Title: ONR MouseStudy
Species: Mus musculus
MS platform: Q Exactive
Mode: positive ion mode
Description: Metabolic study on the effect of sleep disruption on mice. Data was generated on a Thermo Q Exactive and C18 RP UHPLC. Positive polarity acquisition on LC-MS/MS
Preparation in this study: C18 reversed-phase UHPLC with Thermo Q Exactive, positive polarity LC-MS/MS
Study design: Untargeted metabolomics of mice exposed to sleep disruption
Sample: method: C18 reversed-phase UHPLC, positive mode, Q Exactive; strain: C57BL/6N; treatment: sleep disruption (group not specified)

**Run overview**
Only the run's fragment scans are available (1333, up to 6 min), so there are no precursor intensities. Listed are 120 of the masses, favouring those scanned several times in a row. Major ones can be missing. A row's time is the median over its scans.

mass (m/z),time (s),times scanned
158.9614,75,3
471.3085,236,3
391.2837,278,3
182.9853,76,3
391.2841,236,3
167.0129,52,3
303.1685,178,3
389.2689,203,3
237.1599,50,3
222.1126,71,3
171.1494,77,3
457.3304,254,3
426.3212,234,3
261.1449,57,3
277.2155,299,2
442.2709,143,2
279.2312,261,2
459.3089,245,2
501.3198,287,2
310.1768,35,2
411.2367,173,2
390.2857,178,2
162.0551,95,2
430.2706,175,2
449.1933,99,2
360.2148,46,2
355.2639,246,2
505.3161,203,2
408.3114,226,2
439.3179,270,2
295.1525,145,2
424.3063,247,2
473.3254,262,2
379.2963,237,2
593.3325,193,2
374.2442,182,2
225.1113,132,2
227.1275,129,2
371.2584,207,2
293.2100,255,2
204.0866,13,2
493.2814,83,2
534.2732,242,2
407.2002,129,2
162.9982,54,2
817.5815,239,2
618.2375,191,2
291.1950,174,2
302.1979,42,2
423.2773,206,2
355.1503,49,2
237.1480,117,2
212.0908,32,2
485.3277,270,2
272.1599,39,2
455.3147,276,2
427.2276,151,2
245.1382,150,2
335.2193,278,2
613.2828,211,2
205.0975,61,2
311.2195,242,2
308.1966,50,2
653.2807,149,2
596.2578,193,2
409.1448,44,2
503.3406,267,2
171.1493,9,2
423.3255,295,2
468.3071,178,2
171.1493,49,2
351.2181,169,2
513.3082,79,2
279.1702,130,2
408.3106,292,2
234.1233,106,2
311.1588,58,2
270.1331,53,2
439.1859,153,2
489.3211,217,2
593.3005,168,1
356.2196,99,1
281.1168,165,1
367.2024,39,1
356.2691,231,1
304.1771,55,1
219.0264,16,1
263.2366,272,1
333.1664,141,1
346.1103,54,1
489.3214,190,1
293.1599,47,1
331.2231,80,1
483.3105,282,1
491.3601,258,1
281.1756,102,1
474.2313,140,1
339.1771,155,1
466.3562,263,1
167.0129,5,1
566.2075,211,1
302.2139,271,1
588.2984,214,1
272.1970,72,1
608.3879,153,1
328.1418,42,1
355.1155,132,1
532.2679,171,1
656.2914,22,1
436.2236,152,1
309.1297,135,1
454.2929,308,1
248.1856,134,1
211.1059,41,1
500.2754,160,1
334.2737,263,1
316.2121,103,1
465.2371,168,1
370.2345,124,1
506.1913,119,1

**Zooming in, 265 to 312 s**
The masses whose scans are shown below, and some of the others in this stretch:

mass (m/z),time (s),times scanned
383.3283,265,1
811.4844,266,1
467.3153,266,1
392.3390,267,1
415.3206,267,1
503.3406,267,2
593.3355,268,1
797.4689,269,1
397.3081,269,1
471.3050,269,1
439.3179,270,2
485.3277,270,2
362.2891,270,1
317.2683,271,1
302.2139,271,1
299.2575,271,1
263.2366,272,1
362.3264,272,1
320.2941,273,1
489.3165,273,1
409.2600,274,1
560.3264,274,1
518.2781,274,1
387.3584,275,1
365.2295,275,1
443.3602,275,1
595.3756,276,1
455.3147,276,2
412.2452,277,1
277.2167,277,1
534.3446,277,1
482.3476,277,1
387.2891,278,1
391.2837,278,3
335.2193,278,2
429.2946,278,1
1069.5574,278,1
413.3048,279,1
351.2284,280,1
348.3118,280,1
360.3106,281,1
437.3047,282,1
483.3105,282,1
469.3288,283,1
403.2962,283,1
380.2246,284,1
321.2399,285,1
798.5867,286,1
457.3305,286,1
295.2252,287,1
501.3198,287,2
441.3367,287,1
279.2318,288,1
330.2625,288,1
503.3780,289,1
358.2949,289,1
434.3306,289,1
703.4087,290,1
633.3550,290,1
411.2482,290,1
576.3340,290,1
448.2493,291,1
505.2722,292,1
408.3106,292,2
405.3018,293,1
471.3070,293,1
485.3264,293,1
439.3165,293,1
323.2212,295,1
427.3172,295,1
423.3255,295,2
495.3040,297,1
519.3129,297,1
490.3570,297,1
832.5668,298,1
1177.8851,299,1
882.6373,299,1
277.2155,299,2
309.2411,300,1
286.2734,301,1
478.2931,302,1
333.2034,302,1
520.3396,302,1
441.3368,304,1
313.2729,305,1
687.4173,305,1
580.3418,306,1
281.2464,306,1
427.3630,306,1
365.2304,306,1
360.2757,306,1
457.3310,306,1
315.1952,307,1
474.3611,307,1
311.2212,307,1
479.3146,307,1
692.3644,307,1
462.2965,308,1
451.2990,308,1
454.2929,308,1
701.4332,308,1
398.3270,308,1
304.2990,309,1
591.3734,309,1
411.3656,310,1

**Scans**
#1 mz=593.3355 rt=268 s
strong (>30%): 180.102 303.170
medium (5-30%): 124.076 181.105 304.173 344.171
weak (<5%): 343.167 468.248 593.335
Peaks explained: 303.170 C17H23N2O3+, 180.102 C10H14NO2+, 124.076 C7H10NO+. [M+H]+ of C33H44N4O6; best candidate, uncertain: Urobilinogen, CCC1=C(C)C(Cc2[nH]c(Cc3[nH]c(CC4NC(=O)C(C)=C4CC)c(C)c3CCC(=O)O)c(CCC(=O)O)c2C)NC1=O. Estimated probability 0.64. Likely class: Tetrapyrroles and derivatives.
Chance of each structure for C33H44N4O6 [M+H]+: Urobilinogen, CCC1=C(C)C(Cc2[nH]c(Cc3[nH]c(CC4NC(=O)C(C)=C4CC)c(C)c3CCC(=O)O)c(CCC(=O)O)c2C)NC1=O: 64%; CCC1=C(C)C(Cc2[nH]c(Cc3[nH]c(CC4NC(=O)C(CC)=C4C)c(C)c3CCC(=O)O)c(CCC(=O)O)c2C)NC1=O: 6%; none of these: 30%

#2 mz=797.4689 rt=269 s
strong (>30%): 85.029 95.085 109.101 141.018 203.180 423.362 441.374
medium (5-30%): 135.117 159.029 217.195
Assigned product ions: 441.374 C30H49O2+, 423.362 C30H47O+, 203.180 C15H23+, 141.018 C6H5O4+. Tentatively Soyasaponin III, CC1(C)CC(O)C2(C)CCC3(C)C(=CCC4C5(C)CCC(OC6OC(C(=O)O)C(O)C(O)C6OC6OC(CO)C(O)C(O)C6O)C(C)(CO)C5CCC43C)C2C1 or a related isomer (C42H68O14, [M+H]+). Estimated probability 0.52.
Chance of each structure for C42H68O14 [M+H]+: Soyasaponin III, CC1(C)CC(O)C2(C)CCC3(C)C(=CCC4C5(C)CCC(OC6OC(C(=O)O)C(O)C(O)C6OC6OC(CO)C(O)C(O)C6O)C(C)(CO)C5CCC43C)C2C1: 29%; none of these: 71%

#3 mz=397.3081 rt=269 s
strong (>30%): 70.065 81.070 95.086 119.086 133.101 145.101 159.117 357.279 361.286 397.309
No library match. No confident formula. Mass differences fit 2 H2O to 361.286. Fragments with one fitting formula: 159.117 C12H15+, 145.101 C11H13+, 133.101 C10H13+, 95.086 C7H11+, 81.070 C6H9+.

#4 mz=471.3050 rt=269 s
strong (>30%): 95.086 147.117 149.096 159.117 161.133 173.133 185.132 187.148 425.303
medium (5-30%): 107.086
Tentative composition C27H44NaO5+. Another ion of the same compound would help confirm this. Estimated probability 0.59.

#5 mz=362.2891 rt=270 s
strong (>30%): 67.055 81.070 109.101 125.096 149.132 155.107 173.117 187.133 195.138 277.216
C19H40NO5+; most likely C19H36O5 as [M+NH4]+. No structure assigned. Estimated probability 0.97. Likely class: Fatty Acyls.

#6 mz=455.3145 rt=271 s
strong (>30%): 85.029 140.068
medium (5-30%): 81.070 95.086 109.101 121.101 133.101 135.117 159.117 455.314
Assigned product ions: 159.117 C12H15+, 135.117 C10H15+, 109.101 C8H13+, 95.086 C7H11+, 85.029 C4H5O2+, 81.070 C6H9+. The ion is C29H43O4+. Estimated probability 1.00.

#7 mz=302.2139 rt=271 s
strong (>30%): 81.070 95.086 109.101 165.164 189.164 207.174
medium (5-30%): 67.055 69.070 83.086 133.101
Fragment formulas: 207.174 C14H23O+, 189.164 C14H21+, 165.164 C12H21+, 109.101 C8H13+, 95.086 C7H11+, 81.070 C6H9+. Tentative composition C16H32NO2S+. Estimated probability 0.81.

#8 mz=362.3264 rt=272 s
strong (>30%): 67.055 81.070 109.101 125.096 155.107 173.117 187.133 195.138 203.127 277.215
C20H44NO4+; most likely C20H40O4 as [M+NH4]+. No structure assigned. A better scan would help confirm this. Estimated probability 0.79.

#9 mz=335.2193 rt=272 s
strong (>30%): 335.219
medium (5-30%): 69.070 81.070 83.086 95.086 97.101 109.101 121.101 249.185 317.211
Assigned product ions: 249.185 C16H25O2+, 97.101 C7H13+. Tentatively the lipid FA 18:2;O2 (C18H32O4, [M+Na]+). Estimated probability 0.67.

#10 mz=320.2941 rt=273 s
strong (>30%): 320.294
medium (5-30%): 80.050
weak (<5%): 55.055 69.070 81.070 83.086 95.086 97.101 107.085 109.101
Assigned ions: 80.050 C5H6N+, 69.070 C5H9+. The ion is C21H38NO+. Estimated probability 0.99.

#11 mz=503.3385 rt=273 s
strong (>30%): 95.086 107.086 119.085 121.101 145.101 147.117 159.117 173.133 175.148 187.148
Fragment formulas: 175.148 C13H19+, 173.133 C13H17+. [M+H]+ of C30H46O6. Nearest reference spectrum ilexgeninA, CC1CCC2(C(=O)O)CCC3(C)C(=CCC4C5(C)CCC(O)C(C)(C(=O)O)C5CCC43C)C2C1(C)O; the fit is partial, so an isomer is as likely. Class: Lipids and lipid-like molecules > Prenol lipids.

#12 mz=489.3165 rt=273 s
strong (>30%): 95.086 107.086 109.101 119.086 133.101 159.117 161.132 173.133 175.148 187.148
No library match. Candidate ion formulas, none certain: C24H45N2O8+, score 0.49. Fragments with one fitting formula: 173.133 C13H17+, 119.086 C9H11+, 109.101 C8H13+, 107.086 C8H11+, 95.086 C7H11+.

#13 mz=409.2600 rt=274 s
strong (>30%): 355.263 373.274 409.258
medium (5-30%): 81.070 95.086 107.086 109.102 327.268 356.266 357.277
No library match. No confident formula. Fragments with one fitting formula: 109.102 C8H13+, 107.086 C8H11+, 95.086 C7H11+, 81.070 C6H9+.

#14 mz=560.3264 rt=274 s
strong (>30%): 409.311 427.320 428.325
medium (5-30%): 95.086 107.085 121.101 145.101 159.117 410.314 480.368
Assigned product ions: 480.368 C28H50NO5+, 409.311 C25H45O2S+, 159.117 C12H15+, 95.086 C7H11+. Tentative composition C28H50NO8S+.

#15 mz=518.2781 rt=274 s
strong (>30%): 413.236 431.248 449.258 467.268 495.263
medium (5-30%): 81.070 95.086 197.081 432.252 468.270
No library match. Candidate ion formulas, none certain: C25H44NO8S+, score 0.11. Fragments with one fitting formula: 95.086 C7H11+, 81.070 C6H9+.

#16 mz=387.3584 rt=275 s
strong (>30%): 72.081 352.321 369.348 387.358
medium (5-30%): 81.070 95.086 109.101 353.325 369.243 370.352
Fragment formulas: 369.348 C22H45N2O2+, 352.321 C22H42NO2+, 95.086 C7H11+, 72.081 C4H10N+. C22H47N2O3+; most likely C22H46N2O3 as [M+H]+. No structure assigned. Estimated probability 0.96.
Chance of each structure for C22H46N2O3 [M+H]+: CCCCCCCCC(O)C(O)CCCCCCCC(=O)NCCCCN (in silico): 11%; none of these: 89%

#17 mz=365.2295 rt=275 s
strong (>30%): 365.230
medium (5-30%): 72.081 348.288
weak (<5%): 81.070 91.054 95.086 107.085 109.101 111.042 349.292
Tentative composition C21H33O5+. A better scan would help confirm this.

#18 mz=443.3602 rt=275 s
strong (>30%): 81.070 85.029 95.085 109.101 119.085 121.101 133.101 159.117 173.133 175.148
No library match. Candidate ion formulas, none certain: C28H47N2O2+, score 0.12; C23H47N4O4+, score 0.10. Fragments with one fitting formula: 119.085 C9H11+, 109.101 C8H13+, 95.085 C7H11+, 85.029 C4H5O2+, 81.070 C6H9+.

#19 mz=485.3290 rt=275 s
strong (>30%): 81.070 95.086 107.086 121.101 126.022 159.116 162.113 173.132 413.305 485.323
Elutes with scan 11, and together they fit one molecule, C30H46O6, as [M+H]+ there and [M+H-H2O]+ here. So this ion is probably C30H45O5+.

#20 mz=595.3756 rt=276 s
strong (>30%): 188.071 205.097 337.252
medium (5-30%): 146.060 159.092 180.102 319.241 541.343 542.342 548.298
Fragment formulas: 337.252 C24H33O+, 205.097 C11H13N2O2+, 188.071 C11H10NO2+. Level 3: C35H50N2O6 | [M+H]+ | Trp-CA or isomer | CC(CCC(=O)NC(Cc1c[nH]c2ccccc12)C(=O)O)C1CCC2C3C(O)CC4CC(O)CCC4(C)C3CC(O)C12C The isomer Trp-bMCA (CC(CCC(=O)NC(Cc1c[nH]c2ccccc12)C(=O)O)C1CCC2C3C(O)C(O)C4CC(O)CCC4(C)C3CCC12C) fits about as well.

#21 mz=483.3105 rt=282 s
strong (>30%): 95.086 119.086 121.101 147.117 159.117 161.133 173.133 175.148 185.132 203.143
Peaks explained: 161.133 C12H17+, 159.117 C12H15+, 95.086 C7H11+. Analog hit: Arjungenin | CC1(C)CCC2(C(=O)O)CCC3(C)C(=CCC4C5(C)CC(O)C(O)C(C)(CO)C5CCC43C)C2C1O | [M+H-H2O]+ | delta -4.0313 | -H4. That gives C30H43O5+. The scaffold is a hypothesis.

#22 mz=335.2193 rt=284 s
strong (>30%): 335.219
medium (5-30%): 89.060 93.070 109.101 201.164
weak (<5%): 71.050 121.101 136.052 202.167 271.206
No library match. Candidate ion formulas, none certain: C20H31O4+, score 0.82; C18H32NaO4+, score 0.11. Top candidate: [M+H]+ of C20H30O4. Assuming C20H31O4+: peaks explained: 271.206 C19H27O+, 201.164 C15H21+, 109.101 C8H13+, 93.070 C7H9+, 71.050 C4H7O+.

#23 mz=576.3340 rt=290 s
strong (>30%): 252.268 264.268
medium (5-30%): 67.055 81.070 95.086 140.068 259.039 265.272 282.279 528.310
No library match. No confident formula. Fragments with one fitting formula: 95.086 C7H11+, 81.070 C6H9+, 67.055 C5H7+.

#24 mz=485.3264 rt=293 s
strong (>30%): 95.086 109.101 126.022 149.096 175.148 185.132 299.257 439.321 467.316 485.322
Peaks explained: 439.321 C29H43O3+, 299.257 C18H35O3+, 175.148 C13H19+, 149.096 C10H13O+. C30H45O5+; most likely C30H44O5 as [M+H]+. No structure assigned. Estimated probability 0.79. Likely class: Prenol lipids.

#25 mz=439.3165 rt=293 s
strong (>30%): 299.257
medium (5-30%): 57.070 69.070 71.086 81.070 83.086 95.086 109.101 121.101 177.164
Tentative composition C29H43O3+. Estimated probability 0.59.

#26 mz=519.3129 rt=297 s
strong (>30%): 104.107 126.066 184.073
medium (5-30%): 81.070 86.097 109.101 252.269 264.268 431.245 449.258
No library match. No confident formula. Fragments with one fitting formula: 109.101 C8H13+, 104.107 C5H14NO+, 86.097 C5H12N+, 81.070 C6H9+. Possible markers: 104.107 (choline).

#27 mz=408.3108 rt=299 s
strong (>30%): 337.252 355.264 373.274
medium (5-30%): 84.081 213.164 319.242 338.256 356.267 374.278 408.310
Peaks explained: 373.274 C24H37O3+, 355.264 C24H35O2+, 337.252 C24H33O+. Tentatively 7alpha-hydroxy-3-oxo-5beta-cholan-24-oate, CC(CCC(=O)O)C1CCC2C3C(O)CC4CC(=O)CCC4(C)C3CCC12C or a related isomer (C24H38O4, [M+NH4]+). Estimated probability 0.68. Likely class: Steroids and steroid derivatives.
Chance of each structure for C24H38O4 [M+NH4]+: 7alpha-hydroxy-3-oxo-5beta-cholan-24-oate, CC(CCC(=O)O)C1CCC2C3C(O)CC4CC(=O)CCC4(C)C3CCC12C: 41%; 12alpha-hydroxy-3-oxo-5beta-cholan-24-oate, CC(CCC(=O)O)C1CCC2C3CCC4CC(=O)CCC4(C)C3CC(O)C12C: 24%; 3beta-Hydroxy-11-oxo-5beta-cholan-24-oic Acid, CC(CCC(=O)O)C1CCC2C3CCC4CC(O)CCC4(C)C3C(=O)CC12C: 6%; CC(CCC(=O)O)C1CCC2C3CC(=O)C4CC(O)CCC4(C)C3CCC12C: 5%; none of these: 24%

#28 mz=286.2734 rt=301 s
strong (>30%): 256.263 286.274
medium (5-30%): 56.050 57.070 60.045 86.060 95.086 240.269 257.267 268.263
Peaks explained: 268.263 C17H34NO+, 256.263 C16H34NO+, 60.045 C2H6NO+. The ion is C17H36NO2+. Estimated probability 1.00. Likely class: Organooxygen compounds.

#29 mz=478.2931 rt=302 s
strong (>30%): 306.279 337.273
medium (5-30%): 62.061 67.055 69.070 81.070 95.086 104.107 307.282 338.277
Fragment formulas: 337.273 C21H37O3+, 306.279 C20H36NO+. Lipid: LPE 18:2 (C23H44NO7P, [M+H]+). The chain is known only by its carbons and double bonds.

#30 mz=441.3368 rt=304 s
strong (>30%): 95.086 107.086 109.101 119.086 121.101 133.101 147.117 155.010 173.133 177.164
The ion is C29H45O3+. A better scan would help confirm this. Estimated probability 0.93.
Chance of each structure for C29H44O3 [M+H]+: Akebonic Acid, C=C1CCC2(C(=O)O)CCC3(C)C(=CCC4C5(C)CCC(O)C(C)(C)C5CCC43C)C2C1: 10%; none of these: 90%

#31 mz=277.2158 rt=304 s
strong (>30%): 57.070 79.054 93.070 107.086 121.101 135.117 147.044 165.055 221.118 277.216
Assigned product ions: 135.117 C10H15+, 93.070 C7H9+. The ion is C18H29O2+. Estimated probability 0.99.

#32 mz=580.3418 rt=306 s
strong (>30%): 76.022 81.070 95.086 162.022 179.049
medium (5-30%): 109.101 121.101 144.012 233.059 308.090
Assigned ions: 162.022 C5H8NO3S+, 95.086 C7H11+, 81.070 C6H9+, 76.022 C2H6NS+. C30H50N3O6S+; most likely C30H49N3O6S as [M+H]+. No structure assigned. Estimated probability 0.89. Likely class: Carboxylic acids and derivatives.
Chance of each structure for C30H49N3O6S [M+H]+: CC(C)=CCCC(C)=CCCC(C)=CCCC(C)=CCSCC(NC(=O)CCC(N)C(=O)O)C(=O)NCC(=O)O: 47%; CC(C)=CCCC(C)=CCCC(C)=CCCC(C)=CCNC(CCC(=O)NC(CS)C(=O)NCC(=O)O)C(=O)O: 14%; none of these: 39%

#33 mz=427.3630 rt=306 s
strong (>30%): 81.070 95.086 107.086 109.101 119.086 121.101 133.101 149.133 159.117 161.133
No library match. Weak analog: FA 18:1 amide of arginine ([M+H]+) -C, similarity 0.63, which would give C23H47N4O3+. Candidate ion formulas, none certain: C23H47N4O3+, score 0.72. Top candidate: [M+H]+ of C23H46N4O3. Assuming C23H47N4O3+: assigned product ions: 109.101 C8H13+, 95.086 C7H11+.

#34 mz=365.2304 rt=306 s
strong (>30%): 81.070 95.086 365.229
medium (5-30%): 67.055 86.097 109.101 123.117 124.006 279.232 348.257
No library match. No confident formula. Mass differences fit C3H2O3 to 279.232. Fragments with one fitting formula: 109.101 C8H13+, 95.086 C7H11+, 86.097 C5H12N+, 81.070 C6H9+, 67.055 C5H7+. Possible markers: 86.097 (leucine or isoleucine immonium).

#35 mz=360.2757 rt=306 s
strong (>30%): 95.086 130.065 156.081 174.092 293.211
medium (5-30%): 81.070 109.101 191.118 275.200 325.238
Tentative composition C19H38NO5+. A better scan would help confirm this. Estimated probability 0.88.

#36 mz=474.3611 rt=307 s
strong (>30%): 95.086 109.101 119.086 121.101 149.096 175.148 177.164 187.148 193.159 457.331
C29H48NO4+; most likely C29H44O4 as [M+NH4]+. No structure assigned. A better scan would help confirm this. Estimated probability 0.89.
Chance of each structure for C29H44O4 [M+NH4]+: CC(C)=CCCC1=C2C(CC3(C)C2CC(O)C2C4(C)CCC(O)C(C)C4CCC23C)OC1=O: 5%; 30-Norhederagenin, C=C1CCC2(C(=O)O)CCC3(C)C(=CCC4C5(C)CCC(O)C(C)(CO)C5CCC43C)C2C1: 3%; CC1CCCC2(C(=O)O)CCC3(C)C(=CCC4C5(C)CC(=O)C(O)C(C)(C)C5CCC43C)C12: 3%; none of these: 89%

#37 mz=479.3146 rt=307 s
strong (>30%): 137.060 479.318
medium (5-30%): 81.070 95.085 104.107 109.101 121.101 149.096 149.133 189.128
Appears at about the same time as scan 36, and together they fit one molecule, C29H44O4, as [M+NH4]+ there and [M+Na]+ here. Without that clue: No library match. Candidate ion formulas, none certain: C23H47N2O6S+, score 0.11. Fragments with one fitting formula: 149.133 C11H17+, 109.101 C8H13+, 104.107 C5H14NO+, 95.085 C7H11+, 81.070 C6H9+. Possible markers: 104.107 (choline).

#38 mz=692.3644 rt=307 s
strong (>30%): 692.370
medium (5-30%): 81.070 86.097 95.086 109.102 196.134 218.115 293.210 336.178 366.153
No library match. Candidate ion formulas, none certain: C36H54NO12+, score 0.17. Fragments with one fitting formula: 109.102 C8H13+, 95.086 C7H11+, 86.097 C5H12N+, 81.070 C6H9+. Possible markers: 86.097 (leucine or isoleucine immonium).

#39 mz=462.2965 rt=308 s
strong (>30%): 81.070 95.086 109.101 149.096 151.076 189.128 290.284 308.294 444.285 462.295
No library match. Candidate ion formulas, none certain: C23H45NO6P+, score 0.56; C25H40N3O5+, score 0.42. Top candidate: [M+H]+ of C23H44NO6P. Assuming C23H45NO6P+: fragments: 308.294 C20H38NO+, 189.128 C13H17O+, 151.076 C9H11O2+, 149.096 C10H13O+. Mass differences fit H2O to 444.285.

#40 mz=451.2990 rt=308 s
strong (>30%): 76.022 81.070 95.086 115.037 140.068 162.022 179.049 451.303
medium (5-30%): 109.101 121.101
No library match. Candidate ion formulas, none certain: C25H43N2O3S+, score 0.18. Fragments with one fitting formula: 109.101 C8H13+, 95.086 C7H11+, 81.070 C6H9+.

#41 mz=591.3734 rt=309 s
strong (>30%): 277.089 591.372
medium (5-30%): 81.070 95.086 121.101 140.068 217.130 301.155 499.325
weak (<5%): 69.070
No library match. No confident formula. Fragments with one fitting formula: 95.086 C7H11+, 81.070 C6H9+, 69.070 C5H9+.

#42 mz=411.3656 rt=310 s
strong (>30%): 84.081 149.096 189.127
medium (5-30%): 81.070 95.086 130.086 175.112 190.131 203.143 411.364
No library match. No confident formula. Fragments with one fitting formula: 95.086 C7H11+, 84.081 C5H10N+, 81.070 C6H9+. Possible markers: 84.081 (lysine or pipecolate immonium).

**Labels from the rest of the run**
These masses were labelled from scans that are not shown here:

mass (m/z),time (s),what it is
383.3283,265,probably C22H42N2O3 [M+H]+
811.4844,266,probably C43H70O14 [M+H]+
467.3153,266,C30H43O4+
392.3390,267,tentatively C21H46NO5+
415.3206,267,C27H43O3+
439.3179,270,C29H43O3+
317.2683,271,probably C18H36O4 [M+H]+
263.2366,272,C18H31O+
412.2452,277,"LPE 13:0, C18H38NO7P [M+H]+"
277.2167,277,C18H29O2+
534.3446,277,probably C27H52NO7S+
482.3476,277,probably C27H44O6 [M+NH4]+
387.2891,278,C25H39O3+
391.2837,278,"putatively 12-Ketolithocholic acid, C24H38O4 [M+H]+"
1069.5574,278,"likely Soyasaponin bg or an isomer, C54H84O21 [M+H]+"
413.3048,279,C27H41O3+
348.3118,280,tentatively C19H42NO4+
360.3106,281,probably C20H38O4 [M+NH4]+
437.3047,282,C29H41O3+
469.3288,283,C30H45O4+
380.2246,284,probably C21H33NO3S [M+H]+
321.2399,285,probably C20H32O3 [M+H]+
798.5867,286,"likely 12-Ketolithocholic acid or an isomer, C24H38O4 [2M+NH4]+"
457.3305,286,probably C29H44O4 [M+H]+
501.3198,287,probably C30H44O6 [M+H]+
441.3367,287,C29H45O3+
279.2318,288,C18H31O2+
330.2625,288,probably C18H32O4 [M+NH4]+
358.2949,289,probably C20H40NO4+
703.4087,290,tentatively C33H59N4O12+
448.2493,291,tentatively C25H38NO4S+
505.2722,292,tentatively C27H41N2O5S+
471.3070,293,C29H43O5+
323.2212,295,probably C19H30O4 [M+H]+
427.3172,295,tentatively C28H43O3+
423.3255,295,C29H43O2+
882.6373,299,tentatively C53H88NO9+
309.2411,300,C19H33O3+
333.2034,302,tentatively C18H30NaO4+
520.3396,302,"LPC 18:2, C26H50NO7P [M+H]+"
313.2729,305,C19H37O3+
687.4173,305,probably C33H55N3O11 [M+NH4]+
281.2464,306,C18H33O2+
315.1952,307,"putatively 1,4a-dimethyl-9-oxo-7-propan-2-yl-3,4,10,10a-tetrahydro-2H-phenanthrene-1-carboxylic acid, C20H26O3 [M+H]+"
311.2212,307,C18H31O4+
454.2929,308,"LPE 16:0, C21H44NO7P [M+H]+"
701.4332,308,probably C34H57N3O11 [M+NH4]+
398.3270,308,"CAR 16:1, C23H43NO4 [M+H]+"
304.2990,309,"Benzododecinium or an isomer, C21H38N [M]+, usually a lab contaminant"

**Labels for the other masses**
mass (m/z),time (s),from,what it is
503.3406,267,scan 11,"tentatively ilexgeninA or an isomer, C30H46O6 [M+H]+"
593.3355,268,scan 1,"tentatively Urobilinogen, C33H44N4O6 [M+H]+"
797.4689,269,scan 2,"tentatively Soyasaponin III or an isomer, C42H68O14 [M+H]+"
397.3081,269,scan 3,unlabelled
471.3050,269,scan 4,tentatively C27H44NaO5+
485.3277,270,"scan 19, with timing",probably [M+H-H2O]+ of the molecule that gives 503.3406 (tentatively ilexgeninA or an isomer)
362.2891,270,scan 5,probably C19H36O5 [M+NH4]+
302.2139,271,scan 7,tentatively C16H32NO2S+
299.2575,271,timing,probably [M+H-H2O]+ of the molecule that gives 317.2683 (C18H36O4)
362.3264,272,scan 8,probably C20H40O4 [M+NH4]+
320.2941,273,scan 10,C21H38NO+
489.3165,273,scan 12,unlabelled
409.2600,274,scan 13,unlabelled
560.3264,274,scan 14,tentatively C28H50NO8S+
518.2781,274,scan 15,unlabelled
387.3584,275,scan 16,probably C22H46N2O3 [M+H]+
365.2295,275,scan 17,tentatively C21H33O5+
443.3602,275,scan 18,unlabelled
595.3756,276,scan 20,"tentatively Trp-CA or an isomer, C35H50N2O6 [M+H]+"
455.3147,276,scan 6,C29H43O4+
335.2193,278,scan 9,"tentatively FA 18:2;O2, C18H32O4 [M+Na]+"
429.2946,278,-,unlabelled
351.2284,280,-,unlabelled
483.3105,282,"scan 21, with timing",probably [M+H-H2O]+ of the molecule that gives 501.3198 (C30H44O6)
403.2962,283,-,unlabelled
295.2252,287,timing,probably [M+H-H2O]+ of the molecule that gives 330.2625 (C18H32O4)
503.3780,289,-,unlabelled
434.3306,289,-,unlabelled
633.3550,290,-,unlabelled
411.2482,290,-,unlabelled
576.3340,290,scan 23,unlabelled
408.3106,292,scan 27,"tentatively 7alpha-hydroxy-3-oxo-5beta-cholan-24-oate or an isomer, C24H38O4 [M+NH4]+"
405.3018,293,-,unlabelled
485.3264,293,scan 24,probably C30H44O5 [M+H]+
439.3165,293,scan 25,tentatively C29H43O3+
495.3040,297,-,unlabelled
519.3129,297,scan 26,unlabelled
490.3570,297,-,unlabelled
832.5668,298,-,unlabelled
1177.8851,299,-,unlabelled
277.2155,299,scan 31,C18H29O2+
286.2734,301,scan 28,C17H36NO2+
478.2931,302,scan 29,"LPE 18:2, C23H44NO7P [M+H]+"
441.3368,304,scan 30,probably C29H45O3+
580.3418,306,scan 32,probably C30H49N3O6S [M+H]+
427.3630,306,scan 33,unlabelled
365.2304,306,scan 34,unlabelled
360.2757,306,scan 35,tentatively C19H38NO5+
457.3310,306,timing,probably [M+H]+ of the molecule that gives 474.3611 (C29H44O4)
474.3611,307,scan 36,probably C29H44O4 [M+NH4]+
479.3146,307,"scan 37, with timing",probably [M+Na]+ of the molecule that gives 474.3611 (C29H44O4)
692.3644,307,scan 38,unlabelled
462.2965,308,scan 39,unlabelled
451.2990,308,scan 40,unlabelled
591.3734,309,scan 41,unlabelled
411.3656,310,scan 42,unlabelled

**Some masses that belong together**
- At 267 s, 2 masses probably come from one molecule, tentatively ilexgeninA or an isomer (C30H46O6): 503.3406 [M+H]+ and 485.3277 [M+H-H2O]+.
- At 271 s, 2 masses probably come from one molecule, C18H36O4: 317.2683 [M+H]+ and 299.2575 [M+H-H2O]+.
- At 287 s, 2 masses probably come from one molecule, C30H44O6: 501.3198 [M+H]+ and 483.3105 [M+H-H2O]+.
- At 288 s, 2 masses probably come from one molecule, C18H32O4: 330.2625 [M+NH4]+ and 295.2252 [M+H-H2O]+.
- At 307 s, 3 masses probably come from one molecule, C29H44O4: 474.3611 [M+NH4]+, 457.3310 [M+H]+ and 479.3146 [M+Na]+.